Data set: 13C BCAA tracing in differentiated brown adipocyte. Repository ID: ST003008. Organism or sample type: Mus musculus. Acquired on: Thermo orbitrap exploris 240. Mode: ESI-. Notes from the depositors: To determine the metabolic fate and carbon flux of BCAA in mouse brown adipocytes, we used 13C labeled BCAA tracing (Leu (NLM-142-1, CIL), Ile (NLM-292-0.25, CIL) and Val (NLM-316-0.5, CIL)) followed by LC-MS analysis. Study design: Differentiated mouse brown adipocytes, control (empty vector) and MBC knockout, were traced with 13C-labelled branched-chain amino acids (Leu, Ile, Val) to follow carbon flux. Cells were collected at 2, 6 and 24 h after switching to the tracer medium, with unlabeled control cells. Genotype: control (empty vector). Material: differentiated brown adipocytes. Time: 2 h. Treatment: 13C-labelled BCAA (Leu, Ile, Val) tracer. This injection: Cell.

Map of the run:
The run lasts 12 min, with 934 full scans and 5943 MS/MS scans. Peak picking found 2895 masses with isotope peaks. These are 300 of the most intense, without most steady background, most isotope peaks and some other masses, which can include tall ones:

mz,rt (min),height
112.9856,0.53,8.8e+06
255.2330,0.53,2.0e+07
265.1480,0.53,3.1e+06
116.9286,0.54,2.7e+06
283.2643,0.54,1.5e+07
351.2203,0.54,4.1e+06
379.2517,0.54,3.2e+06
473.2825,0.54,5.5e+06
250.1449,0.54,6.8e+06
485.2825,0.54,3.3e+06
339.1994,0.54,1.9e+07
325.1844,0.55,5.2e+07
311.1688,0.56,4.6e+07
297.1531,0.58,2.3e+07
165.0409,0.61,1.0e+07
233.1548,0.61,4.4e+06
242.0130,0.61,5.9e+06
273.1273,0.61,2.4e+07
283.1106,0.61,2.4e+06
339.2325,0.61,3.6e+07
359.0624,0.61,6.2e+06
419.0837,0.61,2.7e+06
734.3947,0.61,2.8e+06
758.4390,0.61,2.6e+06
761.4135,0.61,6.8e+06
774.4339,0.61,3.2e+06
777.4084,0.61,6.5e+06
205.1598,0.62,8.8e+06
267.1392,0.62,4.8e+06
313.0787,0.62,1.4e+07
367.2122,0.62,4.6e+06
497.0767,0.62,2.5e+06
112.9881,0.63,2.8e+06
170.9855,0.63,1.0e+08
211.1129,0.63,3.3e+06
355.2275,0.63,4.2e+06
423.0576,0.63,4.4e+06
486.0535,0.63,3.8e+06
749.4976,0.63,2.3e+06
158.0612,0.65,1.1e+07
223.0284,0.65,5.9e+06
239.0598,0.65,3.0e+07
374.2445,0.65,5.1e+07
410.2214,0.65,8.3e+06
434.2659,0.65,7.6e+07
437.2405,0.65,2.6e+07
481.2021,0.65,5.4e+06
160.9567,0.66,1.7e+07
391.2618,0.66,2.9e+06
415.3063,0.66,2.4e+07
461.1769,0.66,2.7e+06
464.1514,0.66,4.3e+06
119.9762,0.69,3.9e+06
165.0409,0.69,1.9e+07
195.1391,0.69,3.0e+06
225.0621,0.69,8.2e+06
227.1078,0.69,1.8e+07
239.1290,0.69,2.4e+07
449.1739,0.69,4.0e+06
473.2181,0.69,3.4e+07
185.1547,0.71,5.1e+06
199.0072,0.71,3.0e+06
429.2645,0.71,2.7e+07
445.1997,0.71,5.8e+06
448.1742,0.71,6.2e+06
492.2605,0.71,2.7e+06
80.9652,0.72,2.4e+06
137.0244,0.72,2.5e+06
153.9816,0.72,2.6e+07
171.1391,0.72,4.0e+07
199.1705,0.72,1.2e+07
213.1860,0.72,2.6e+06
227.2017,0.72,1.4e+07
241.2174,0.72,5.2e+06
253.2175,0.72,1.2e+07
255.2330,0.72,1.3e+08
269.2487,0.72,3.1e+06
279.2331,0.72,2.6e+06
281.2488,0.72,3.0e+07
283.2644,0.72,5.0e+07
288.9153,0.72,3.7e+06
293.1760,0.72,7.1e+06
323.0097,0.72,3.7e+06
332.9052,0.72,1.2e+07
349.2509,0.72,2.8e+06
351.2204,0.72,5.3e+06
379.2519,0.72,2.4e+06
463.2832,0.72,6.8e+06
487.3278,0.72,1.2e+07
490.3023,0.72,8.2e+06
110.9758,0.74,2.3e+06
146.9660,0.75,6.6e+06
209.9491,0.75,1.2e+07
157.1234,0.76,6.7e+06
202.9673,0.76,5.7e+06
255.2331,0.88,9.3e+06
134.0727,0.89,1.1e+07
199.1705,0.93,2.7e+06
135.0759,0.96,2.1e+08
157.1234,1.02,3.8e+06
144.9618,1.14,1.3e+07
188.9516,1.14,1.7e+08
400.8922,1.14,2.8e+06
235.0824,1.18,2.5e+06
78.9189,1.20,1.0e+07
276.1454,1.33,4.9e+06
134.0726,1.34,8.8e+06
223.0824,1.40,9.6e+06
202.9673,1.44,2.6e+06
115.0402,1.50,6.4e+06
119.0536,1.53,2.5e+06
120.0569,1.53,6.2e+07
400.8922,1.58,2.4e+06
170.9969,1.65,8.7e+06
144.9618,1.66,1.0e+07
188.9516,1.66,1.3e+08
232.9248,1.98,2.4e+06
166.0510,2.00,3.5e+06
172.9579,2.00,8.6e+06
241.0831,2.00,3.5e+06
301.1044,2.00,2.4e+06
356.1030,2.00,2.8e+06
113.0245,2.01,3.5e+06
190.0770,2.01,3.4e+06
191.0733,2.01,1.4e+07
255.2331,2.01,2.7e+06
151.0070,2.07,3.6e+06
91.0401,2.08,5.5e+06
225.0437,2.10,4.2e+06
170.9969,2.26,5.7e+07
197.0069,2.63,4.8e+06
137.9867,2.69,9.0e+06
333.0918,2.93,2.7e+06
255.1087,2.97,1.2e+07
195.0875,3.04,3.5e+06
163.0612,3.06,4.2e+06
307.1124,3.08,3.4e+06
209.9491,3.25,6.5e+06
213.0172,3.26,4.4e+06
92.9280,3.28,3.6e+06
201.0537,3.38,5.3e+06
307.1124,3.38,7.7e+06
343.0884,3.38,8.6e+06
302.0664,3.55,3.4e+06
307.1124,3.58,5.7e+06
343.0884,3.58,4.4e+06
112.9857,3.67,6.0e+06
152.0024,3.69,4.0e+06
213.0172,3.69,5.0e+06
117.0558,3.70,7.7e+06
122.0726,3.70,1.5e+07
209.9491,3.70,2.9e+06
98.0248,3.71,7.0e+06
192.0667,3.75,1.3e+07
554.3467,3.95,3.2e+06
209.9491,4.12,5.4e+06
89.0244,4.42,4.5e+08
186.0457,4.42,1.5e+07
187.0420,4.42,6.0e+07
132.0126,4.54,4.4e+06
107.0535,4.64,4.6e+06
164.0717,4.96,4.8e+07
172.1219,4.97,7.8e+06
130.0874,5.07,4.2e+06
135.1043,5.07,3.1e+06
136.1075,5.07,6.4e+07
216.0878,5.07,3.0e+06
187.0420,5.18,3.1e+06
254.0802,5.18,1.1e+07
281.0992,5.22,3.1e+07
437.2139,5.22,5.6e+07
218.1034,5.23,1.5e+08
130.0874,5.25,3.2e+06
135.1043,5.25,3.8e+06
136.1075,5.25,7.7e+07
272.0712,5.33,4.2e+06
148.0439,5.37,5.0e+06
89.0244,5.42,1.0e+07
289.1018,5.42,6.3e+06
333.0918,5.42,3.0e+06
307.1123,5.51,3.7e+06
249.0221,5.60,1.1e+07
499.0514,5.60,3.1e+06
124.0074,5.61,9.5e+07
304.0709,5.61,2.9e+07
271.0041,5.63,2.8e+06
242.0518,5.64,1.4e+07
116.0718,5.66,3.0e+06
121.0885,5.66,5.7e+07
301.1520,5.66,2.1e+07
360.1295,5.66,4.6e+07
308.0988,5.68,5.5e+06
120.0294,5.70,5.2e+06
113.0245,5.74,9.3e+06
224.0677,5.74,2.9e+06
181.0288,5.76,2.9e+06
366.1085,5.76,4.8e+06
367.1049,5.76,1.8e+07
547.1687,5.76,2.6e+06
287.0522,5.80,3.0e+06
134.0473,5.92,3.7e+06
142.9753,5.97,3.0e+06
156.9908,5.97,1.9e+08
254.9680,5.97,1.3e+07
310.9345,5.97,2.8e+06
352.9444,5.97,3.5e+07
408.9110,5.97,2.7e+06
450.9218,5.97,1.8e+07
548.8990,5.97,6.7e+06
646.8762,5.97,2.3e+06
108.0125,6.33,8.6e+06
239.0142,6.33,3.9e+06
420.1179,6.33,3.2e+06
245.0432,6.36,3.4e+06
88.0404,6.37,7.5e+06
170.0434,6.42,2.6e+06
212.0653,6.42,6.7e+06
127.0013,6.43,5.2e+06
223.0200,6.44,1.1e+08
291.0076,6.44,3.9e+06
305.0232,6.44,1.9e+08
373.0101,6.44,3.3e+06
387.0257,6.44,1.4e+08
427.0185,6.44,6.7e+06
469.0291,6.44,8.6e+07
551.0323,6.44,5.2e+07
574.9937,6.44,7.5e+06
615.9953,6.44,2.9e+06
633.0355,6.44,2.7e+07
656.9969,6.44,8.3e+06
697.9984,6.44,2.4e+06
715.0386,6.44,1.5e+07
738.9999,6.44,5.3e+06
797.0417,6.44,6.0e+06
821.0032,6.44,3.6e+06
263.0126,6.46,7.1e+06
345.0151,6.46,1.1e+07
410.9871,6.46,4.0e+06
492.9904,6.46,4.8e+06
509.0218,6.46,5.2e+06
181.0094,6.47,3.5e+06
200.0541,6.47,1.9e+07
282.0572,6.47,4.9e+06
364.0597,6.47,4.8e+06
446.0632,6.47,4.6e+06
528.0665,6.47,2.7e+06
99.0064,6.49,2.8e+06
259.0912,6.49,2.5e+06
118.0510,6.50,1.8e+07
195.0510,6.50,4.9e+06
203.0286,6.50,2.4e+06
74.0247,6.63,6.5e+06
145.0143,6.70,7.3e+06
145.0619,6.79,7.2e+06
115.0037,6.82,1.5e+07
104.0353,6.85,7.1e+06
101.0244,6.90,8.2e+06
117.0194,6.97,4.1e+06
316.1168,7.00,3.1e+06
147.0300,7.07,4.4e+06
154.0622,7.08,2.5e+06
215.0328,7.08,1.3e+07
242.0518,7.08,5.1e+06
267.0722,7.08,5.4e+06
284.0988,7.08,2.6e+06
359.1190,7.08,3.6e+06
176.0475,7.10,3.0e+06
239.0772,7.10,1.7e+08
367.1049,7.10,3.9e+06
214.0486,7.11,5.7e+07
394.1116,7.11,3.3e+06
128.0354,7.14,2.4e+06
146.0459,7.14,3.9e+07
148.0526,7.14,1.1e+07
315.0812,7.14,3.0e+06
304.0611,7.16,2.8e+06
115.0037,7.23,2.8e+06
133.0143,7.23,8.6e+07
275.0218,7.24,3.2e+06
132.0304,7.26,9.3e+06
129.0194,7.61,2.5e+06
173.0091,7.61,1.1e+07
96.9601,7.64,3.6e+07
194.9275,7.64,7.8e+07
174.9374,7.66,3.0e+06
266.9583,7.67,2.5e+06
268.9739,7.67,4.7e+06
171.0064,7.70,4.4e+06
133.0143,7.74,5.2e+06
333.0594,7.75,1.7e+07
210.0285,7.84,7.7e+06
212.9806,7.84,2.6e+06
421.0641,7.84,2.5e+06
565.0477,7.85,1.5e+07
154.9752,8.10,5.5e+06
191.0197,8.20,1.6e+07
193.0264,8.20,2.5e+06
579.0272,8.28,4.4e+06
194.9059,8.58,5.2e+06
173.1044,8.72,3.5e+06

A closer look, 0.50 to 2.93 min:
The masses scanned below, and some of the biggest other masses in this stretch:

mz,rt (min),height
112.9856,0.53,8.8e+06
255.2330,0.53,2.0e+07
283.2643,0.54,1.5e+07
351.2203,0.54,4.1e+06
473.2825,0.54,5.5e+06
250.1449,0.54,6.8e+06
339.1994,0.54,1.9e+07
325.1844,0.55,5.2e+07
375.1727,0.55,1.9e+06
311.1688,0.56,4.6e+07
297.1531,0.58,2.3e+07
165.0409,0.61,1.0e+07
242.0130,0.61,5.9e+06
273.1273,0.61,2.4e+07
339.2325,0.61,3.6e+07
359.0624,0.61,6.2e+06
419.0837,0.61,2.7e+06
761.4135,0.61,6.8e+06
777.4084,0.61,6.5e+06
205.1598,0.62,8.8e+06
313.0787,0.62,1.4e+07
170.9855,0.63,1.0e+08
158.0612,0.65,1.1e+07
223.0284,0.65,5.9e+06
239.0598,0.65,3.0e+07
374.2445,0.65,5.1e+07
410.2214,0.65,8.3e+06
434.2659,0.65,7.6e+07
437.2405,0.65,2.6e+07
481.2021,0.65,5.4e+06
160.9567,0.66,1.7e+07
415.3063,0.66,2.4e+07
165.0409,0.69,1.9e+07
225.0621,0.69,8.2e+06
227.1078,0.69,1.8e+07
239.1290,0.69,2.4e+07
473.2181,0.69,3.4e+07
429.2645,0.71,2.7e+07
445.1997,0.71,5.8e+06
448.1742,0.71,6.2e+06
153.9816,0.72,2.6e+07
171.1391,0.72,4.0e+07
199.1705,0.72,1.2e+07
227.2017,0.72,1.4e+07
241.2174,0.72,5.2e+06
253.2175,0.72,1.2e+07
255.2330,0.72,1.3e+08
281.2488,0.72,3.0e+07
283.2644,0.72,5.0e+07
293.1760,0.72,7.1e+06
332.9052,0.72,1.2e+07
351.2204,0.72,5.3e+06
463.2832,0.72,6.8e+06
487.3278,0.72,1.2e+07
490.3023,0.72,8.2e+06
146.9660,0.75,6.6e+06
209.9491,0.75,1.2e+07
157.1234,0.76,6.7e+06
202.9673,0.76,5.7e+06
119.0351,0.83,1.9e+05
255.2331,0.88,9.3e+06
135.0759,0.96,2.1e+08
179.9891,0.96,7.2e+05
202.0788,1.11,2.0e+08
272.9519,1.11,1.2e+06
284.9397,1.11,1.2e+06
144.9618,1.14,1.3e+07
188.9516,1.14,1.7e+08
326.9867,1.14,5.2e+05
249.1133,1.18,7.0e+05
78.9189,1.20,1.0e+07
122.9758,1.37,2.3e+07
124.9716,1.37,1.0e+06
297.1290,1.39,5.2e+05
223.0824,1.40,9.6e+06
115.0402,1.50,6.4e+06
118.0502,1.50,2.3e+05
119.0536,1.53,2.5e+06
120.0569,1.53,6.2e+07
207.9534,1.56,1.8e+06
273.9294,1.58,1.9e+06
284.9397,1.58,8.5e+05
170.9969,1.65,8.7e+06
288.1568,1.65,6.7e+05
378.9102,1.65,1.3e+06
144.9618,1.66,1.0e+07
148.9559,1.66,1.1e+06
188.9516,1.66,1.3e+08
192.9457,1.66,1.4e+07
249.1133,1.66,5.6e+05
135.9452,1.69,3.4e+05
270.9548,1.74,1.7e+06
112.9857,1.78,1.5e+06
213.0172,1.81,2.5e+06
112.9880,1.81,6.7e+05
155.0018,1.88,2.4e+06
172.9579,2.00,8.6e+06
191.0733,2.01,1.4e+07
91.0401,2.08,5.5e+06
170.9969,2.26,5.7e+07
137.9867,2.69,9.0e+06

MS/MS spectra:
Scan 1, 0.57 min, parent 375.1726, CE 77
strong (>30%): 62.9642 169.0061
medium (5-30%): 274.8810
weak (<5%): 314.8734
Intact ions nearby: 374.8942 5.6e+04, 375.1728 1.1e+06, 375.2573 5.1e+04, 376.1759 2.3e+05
Ranked ion formulas (unconfirmed): C21H28O4P-, score 0.46.

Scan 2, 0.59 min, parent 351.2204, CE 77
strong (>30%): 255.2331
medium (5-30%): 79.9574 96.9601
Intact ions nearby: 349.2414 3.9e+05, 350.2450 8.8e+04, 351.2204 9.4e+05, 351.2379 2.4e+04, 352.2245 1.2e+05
Ranked ion formulas (unconfirmed): C17H35O5S-, score 0.44.

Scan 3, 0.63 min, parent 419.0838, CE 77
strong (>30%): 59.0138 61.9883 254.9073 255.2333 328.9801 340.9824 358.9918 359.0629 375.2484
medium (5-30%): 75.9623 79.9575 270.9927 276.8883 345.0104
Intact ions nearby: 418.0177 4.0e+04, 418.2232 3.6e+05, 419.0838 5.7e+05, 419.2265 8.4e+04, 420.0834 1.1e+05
Mass differences fit C2H4O2 to 359.0629. Fragments with one fitting formula: 59.0138 C2H3O2-.

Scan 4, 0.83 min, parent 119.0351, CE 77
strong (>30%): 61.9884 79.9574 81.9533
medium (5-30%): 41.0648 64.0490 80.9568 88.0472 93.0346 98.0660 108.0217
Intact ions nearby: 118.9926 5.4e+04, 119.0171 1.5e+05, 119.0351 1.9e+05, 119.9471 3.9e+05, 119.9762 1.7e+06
Best ion formula, uncertain: C4H7O4-. Some main peaks are unassigned, so the spectrum may be mixed. The spectrum may be mixed.

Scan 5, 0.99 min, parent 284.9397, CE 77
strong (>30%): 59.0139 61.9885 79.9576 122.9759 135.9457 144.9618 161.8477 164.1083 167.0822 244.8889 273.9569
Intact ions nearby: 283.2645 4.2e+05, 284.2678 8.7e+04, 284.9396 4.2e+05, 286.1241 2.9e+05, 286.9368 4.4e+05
Reads as inorganic or metal-containing ion. This scan alone may not settle the call. Confidence 0.78.

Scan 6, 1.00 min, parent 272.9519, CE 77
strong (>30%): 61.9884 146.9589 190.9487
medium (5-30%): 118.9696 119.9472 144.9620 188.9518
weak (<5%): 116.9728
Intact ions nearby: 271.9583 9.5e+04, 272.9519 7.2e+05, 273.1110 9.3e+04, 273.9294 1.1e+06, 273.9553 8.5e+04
Reads as inorganic or metal-containing ion. Confidence 0.80.

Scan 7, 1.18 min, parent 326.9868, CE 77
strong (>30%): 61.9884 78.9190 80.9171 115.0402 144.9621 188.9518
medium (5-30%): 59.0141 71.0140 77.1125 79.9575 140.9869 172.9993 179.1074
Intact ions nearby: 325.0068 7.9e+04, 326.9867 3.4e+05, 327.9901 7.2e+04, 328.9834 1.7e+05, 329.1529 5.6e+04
Reads as inorganic or metal-containing ion. Confidence 0.80.

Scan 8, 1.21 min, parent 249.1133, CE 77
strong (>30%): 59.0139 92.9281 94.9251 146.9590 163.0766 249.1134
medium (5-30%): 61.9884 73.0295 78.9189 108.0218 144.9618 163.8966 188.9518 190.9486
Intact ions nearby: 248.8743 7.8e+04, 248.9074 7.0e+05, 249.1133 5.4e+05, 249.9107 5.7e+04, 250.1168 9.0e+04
Ion formula C14H17O4-; adduct and structure open. Some main peaks are unassigned, so the spectrum may be mixed. The spectrum may be mixed.

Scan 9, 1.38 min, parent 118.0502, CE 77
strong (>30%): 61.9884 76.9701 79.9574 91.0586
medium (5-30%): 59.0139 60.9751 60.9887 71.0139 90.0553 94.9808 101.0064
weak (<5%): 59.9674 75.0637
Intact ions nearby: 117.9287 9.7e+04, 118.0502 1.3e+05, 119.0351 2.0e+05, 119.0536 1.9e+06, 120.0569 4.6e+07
Mass differences fit C4H8 to 61.9884. Fragments with one fitting formula: 71.0139 C3H3O2-, 59.0139 C2H3O2-. The spectrum may be mixed.

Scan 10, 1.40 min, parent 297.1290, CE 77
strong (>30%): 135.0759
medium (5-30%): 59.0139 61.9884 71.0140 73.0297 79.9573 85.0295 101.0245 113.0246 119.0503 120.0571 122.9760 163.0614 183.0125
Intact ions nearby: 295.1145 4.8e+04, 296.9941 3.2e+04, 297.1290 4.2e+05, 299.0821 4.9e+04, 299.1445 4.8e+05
Mass differences fit C6H10O5 to 135.0759. Fragments with one fitting formula: 163.0614 C6H11O5-, 113.0246 C5H5O3-, 101.0245 C4H5O3-, 85.0295 C4H5O2-, 73.0297 C3H5O2-, 71.0140 C3H3O2-, 59.0139 C2H3O2-.

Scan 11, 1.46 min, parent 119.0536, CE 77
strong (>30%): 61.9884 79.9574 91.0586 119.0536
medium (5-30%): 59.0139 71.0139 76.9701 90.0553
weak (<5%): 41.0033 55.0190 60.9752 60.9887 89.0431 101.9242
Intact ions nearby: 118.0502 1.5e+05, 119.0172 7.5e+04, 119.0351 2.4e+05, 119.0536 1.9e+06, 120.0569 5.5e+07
Mass differences fit CO to 91.0586.

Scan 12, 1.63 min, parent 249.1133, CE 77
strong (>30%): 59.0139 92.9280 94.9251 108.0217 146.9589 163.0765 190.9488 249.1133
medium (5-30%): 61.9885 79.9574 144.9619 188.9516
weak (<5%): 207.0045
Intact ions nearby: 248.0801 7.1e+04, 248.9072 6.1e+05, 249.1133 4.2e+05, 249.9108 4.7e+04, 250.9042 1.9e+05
Ion C14H17O4-, likely [M-H]- of C14H18O4; structure open. Some main peaks are unassigned, so the spectrum may be mixed. The spectrum may be mixed.

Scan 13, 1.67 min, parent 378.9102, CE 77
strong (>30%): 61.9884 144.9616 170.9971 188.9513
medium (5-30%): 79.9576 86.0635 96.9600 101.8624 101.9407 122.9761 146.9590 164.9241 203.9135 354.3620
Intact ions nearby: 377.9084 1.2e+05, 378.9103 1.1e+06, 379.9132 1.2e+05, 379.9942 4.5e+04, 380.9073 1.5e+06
Reads as inorganic or metal-containing ion. Confidence 0.65.

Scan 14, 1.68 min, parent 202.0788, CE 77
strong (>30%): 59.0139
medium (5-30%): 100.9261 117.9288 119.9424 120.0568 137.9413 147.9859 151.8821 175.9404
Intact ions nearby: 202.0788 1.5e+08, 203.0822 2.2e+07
Unknown.

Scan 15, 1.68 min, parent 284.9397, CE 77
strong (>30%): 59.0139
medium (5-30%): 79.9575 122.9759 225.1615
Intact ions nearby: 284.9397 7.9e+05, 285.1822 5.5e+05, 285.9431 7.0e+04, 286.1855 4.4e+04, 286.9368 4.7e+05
Reads as inorganic or metal-containing ion. This scan alone may not settle the call. Confidence 0.78.

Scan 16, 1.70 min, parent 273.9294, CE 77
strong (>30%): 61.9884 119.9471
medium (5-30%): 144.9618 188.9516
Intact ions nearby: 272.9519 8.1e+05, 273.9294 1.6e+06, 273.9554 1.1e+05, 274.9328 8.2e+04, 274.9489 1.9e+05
Reads as inorganic or metal-containing ion. Confidence 0.80.

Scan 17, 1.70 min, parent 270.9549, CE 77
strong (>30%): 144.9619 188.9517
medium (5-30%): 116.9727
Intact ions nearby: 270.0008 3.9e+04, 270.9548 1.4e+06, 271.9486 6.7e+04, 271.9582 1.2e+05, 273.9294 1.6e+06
Reads as inorganic or metal-containing ion. Confidence 0.80.

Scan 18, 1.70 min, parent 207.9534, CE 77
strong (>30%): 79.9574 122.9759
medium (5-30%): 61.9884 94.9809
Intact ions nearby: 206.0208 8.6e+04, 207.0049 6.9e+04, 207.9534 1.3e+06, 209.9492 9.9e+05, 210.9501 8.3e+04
Reads as inorganic or metal-containing ion. Confidence 0.80.

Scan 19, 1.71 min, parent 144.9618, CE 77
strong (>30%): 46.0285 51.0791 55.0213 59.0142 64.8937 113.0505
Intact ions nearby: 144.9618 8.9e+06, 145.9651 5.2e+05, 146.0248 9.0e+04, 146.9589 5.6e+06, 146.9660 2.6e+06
Ion formula C6H3Cl2-; adduct and structure open. May be an in-source fragment. Some main peaks are unassigned, so the spectrum may be mixed.

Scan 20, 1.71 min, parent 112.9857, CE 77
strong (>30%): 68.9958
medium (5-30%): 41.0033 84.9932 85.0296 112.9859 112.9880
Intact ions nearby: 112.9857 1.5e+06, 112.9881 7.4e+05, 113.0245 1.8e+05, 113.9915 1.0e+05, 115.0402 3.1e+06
Likely Trifluoroacetic acid, O=C(O)C(F)(F)F (C2HF3O2, [M-H]-). Confidence 0.80. Class: Carboxylic acids and derivatives.
Candidates for C2HF3O2 [M-H]-, with the chance of each: 80% Trifluoroacetic acid, O=C(O)C(F)(F)F; 20% something else
Assigned peaks: 68.9958 = CF3-; 112.9859 = precursor

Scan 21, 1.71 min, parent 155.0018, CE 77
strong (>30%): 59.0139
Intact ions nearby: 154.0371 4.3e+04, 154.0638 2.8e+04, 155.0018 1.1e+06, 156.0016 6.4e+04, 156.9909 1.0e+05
Best ion formula, uncertain: C3H7O5S-. This scan alone may not settle the call. Confidence 0.87.
Assigned peaks: 59.0139 = C2H3O2-

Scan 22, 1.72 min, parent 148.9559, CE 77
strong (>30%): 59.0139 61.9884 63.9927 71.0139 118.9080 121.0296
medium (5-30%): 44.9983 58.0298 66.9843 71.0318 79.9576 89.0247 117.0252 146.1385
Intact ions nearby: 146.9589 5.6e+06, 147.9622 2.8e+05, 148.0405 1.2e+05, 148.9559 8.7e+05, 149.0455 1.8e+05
Unknown.

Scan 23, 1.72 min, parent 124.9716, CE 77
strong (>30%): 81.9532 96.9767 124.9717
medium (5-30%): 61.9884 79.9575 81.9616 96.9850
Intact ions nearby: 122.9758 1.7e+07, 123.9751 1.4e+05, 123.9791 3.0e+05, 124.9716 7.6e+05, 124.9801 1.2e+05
Reads as inorganic or metal-containing ion. Confidence 0.80.

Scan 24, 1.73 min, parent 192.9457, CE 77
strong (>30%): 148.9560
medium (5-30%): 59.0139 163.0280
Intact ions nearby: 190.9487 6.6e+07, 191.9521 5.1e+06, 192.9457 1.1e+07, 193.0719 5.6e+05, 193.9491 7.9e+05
Mass differences fit CO2 to 148.9560.

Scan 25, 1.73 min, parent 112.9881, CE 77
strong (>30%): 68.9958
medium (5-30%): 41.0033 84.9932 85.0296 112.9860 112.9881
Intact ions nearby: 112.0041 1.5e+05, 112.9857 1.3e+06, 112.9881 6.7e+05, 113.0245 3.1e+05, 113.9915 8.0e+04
Ion C4HO4-, likely [M-H]- of C4H2O4; structure open.

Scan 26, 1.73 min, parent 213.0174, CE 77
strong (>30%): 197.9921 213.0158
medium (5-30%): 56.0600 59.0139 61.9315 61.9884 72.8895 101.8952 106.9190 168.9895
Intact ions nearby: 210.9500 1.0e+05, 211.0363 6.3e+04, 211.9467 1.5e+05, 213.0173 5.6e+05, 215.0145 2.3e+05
Best ion formula, uncertain: C7H5N2O6-. Confidence 0.68.

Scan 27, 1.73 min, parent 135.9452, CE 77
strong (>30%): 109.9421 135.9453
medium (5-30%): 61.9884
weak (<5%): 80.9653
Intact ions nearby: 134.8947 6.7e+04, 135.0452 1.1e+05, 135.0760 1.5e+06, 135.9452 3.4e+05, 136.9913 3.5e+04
Reads as inorganic or metal-containing ion. Confidence 0.80.

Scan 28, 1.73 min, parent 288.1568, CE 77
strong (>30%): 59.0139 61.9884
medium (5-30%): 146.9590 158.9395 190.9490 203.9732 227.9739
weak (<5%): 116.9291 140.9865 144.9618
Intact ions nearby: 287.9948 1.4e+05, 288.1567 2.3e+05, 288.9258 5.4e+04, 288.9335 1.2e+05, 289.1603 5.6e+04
Ranked ion formulas (unconfirmed): C12H22N3O5-, score 0.31. Fragments with one fitting formula: 59.0139 C2H3O2-.

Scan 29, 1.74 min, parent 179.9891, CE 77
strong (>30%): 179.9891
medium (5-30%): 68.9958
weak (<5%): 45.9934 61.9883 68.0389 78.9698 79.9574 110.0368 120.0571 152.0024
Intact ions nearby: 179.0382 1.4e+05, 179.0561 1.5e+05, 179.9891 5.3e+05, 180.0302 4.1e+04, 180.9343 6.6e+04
Ion C3F6NO-, likely [M-H]- of C3HF6NO; structure open. This scan alone may not settle the call. Confidence 0.74.
Candidates for C3HF6NO [M-H]-, with the chance of each: 21% N-(1,1,1,3,3,3-hexafluoropropan-2-ylidene)hydroxylamine, ON=C(C(F)(F)F)C(F)(F)F; 20% 2,2,2-trifluoro-N-(trifluoromethyl)acetamide, O=C(NC(F)(F)F)C(F)(F)F; 59% something else
Assigned peaks: 68.9958 = CF3-; 179.9891 = precursor

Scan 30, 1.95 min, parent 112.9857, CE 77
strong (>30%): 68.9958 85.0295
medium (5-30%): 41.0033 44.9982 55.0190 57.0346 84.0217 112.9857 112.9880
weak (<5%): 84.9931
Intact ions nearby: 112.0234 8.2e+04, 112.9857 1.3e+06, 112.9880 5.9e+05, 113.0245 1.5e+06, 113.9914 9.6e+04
Ion C2F3O2-, likely [M-H]- of C2HF3O2; structure open. Some main peaks are unassigned, so the spectrum may be mixed. The spectrum may be mixed.

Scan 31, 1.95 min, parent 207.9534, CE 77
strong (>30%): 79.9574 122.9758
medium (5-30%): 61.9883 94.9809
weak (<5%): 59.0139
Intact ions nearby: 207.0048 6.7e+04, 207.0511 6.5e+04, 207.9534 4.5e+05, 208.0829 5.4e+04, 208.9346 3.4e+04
Reads as inorganic or metal-containing ion. Confidence 0.80.

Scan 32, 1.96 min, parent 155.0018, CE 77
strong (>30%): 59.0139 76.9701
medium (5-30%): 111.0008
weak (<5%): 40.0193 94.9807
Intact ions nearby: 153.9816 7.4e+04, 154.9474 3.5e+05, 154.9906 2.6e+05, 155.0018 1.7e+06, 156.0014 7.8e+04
Tentatively Methanesulfonic acid, CS(=O)(=O)O (CH4O3S, [M+CH3COO]-). This ion alone may not settle the call. Confidence 0.66.
Assigned peaks: 59.0139 = C2H3O2-; 76.9701 = CHO2S-; 94.9807 = CH3O3S-

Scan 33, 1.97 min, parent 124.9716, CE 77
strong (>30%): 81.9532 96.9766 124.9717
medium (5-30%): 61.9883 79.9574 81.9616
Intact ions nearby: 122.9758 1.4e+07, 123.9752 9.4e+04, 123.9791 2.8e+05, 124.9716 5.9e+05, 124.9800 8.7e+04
Reads as inorganic or metal-containing ion. Confidence 0.80.

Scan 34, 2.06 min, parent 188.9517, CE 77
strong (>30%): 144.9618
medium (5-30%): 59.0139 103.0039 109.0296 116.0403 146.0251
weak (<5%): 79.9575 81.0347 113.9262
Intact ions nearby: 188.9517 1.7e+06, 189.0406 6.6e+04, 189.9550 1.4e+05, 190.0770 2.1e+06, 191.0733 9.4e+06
Ion C7H3Cl2O2-, likely [M-H]- of C7H4Cl2O2; structure open. This scan alone may not settle the call. Confidence 0.92.
Candidates for C7H4Cl2O2 [M-H]-, with the chance of each: 19% 2,4-Dichlorobenzoic acid, O=C(O)c1ccc(Cl)cc1Cl; 7% 3,4-dichlorobenzoic acid, O=C(O)c1ccc(Cl)c(Cl)c1; 6% 2,5-dichlorobenzoic acid, O=C(O)c1cc(Cl)ccc1Cl; 4% 2,6-dichlorobenzoic acid, O=C(O)c1c(Cl)cccc1Cl; 3% 2,3-dichlorobenzoic acid, O=C(O)c1cccc(Cl)c1Cl; 61% something else
Assigned peaks: 144.9618 = C6H3Cl2-

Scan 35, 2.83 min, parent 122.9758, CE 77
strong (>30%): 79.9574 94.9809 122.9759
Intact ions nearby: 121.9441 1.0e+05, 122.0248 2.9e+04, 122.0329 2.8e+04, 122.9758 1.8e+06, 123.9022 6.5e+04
Ion C2H3O4S-, likely [M-H]- of C2H4O4S; structure open. Confidence 1.00.
Candidates for C2H4O4S [M-H]-, with the chance of each: 48% Sulfoacetaldehyde, O=CCS(=O)(=O)O; 4% oxirane-2-sulfonic acid, O=S(=O)(O)C1CO1; 48% something else
Assigned peaks: 94.9809 = CH3O3S-; 122.9759 = precursor

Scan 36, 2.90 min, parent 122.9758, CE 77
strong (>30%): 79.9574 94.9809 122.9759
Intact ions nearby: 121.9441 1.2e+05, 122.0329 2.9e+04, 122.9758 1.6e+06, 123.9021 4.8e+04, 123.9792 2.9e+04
Ion C2H3O4S-, likely [M-H]- of C2H4O4S; structure open. Confidence 1.00. Class: Organic sulfonic acids and derivatives.
Candidates for C2H4O4S [M-H]-, with the chance of each: 48% Sulfoacetaldehyde, O=CCS(=O)(=O)O; 4% oxirane-2-sulfonic acid, O=S(=O)(O)C1CO1; 48% something else
Assigned peaks: 94.9809 = CH3O3S-; 122.9759 = precursor

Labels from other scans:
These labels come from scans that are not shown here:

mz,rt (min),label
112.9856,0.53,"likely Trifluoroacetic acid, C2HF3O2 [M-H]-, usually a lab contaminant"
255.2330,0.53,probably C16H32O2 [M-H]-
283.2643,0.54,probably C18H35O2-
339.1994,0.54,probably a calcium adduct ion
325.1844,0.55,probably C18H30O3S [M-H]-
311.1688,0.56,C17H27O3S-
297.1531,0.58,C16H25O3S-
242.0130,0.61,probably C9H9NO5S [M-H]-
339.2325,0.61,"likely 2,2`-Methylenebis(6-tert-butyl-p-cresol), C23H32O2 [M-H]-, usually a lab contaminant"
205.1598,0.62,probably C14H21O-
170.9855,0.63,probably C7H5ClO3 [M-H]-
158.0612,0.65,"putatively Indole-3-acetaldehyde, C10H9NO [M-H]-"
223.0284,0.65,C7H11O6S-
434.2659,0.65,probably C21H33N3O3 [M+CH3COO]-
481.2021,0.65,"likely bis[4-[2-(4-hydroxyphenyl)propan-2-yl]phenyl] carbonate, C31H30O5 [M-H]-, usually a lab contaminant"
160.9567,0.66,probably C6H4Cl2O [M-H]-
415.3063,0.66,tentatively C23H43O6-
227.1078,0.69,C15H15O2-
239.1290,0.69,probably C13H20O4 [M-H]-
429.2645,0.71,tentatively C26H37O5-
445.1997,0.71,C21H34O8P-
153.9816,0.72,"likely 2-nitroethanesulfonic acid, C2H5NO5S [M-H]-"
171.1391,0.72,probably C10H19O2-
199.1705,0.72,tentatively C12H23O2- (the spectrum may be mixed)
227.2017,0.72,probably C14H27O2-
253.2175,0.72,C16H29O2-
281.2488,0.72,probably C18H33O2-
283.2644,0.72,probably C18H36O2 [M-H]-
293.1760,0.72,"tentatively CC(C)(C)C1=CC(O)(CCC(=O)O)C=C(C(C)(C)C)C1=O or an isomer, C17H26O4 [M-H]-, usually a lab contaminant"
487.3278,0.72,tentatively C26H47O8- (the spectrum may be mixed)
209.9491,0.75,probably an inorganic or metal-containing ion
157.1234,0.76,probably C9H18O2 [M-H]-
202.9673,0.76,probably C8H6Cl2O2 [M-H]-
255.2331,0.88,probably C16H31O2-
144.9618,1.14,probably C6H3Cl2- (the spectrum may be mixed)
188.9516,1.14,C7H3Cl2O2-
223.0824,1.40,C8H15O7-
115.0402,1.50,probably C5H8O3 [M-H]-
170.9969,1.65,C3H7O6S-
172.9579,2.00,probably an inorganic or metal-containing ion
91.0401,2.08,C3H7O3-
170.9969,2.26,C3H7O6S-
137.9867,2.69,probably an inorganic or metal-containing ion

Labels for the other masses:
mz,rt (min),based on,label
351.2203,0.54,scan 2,unassigned
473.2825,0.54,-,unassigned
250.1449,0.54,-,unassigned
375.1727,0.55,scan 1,unassigned
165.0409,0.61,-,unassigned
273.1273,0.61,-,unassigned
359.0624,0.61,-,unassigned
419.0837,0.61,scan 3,unassigned
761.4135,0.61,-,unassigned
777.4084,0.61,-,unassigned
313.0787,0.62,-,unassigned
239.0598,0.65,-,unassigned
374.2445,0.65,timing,probably [M-H]- of the molecule that gives 434.2659 (C21H33N3O3)
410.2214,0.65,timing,probably [M+Cl]- of the molecule that gives 434.2659 (C21H33N3O3)
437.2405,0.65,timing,probably [M+NO3]- of the molecule that gives 434.2659 (C21H33N3O3)
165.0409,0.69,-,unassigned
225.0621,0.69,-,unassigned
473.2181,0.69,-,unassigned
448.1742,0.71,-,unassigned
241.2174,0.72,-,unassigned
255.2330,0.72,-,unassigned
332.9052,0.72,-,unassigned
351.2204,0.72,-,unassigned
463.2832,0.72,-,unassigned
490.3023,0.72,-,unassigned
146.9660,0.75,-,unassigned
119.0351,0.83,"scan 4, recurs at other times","tentatively C4H7O4- (the spectrum may be mixed) (perhaps background, or a peak's tail)"
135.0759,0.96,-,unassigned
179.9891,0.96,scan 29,probably C3HF6NO [M-H]-
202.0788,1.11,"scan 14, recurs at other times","unassigned (perhaps background, or a peak's tail)"
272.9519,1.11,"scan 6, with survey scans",probably an isotope peak of 270.9549
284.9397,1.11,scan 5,probably an inorganic or metal-containing ion
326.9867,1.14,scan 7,probably an inorganic or metal-containing ion
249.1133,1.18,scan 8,probably C14H17O4- (the spectrum may be mixed)
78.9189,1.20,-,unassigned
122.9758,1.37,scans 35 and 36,probably C2H4O4S [M-H]-
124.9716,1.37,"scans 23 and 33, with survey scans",probably an isotope peak of 122.9758
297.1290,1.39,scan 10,unassigned
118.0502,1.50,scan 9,unassigned
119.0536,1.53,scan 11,unassigned
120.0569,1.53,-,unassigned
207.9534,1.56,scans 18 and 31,probably an inorganic or metal-containing ion
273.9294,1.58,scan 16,probably an inorganic or metal-containing ion
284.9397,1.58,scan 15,probably an inorganic or metal-containing ion
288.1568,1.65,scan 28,unassigned
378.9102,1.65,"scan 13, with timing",probably [2M-H]- of the molecule that gives 188.9516 (C7H4Cl2O2)
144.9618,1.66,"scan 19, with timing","C6H3Cl2-, probably an in-source fragment of the molecule that gives 188.9516 (C7H4Cl2O2)"
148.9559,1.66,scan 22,unassigned
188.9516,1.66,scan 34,probably C7H4Cl2O2 [M-H]-
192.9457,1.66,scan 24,unassigned
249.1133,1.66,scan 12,probably C14H18O4 [M-H]- (the spectrum may be mixed)
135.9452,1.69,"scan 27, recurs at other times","probably an inorganic or metal-containing ion (perhaps background, or a peak's tail)"
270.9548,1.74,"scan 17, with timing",probably [M-H+CH3COONa]- of the molecule that gives 188.9516 (C7H4Cl2O2)
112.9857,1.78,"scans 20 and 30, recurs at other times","likely Trifluoroacetic acid, C2HF3O2 [M-H]-, usually a lab contaminant (perhaps background, or a peak's tail)"
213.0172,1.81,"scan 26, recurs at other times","tentatively C7H5N2O6- (perhaps background, or a peak's tail)"
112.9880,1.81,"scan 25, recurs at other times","probably C4H2O4 [M-H]- (perhaps background, or a peak's tail)"
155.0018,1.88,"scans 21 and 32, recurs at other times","tentatively Methanesulfonic acid, CH4O3S [M+CH3COO]-, usually a lab contaminant (perhaps background, or a peak's tail)"
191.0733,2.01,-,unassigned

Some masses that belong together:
- At 0.65 min, 4 masses probably come from one molecule, C21H33N3O3: 434.2659 [M+CH3COO]-, 374.2445 [M-H]-, 410.2214 [M+Cl]- and 437.2405 [M+NO3]-.
- At 1.66 min, 4 masses probably come from one molecule, C7H4Cl2O2: 188.9516 [M-H]-, 270.9548 [M-H+CH3COONa]-, 378.9102 [2M-H]- and 144.9618 fragment.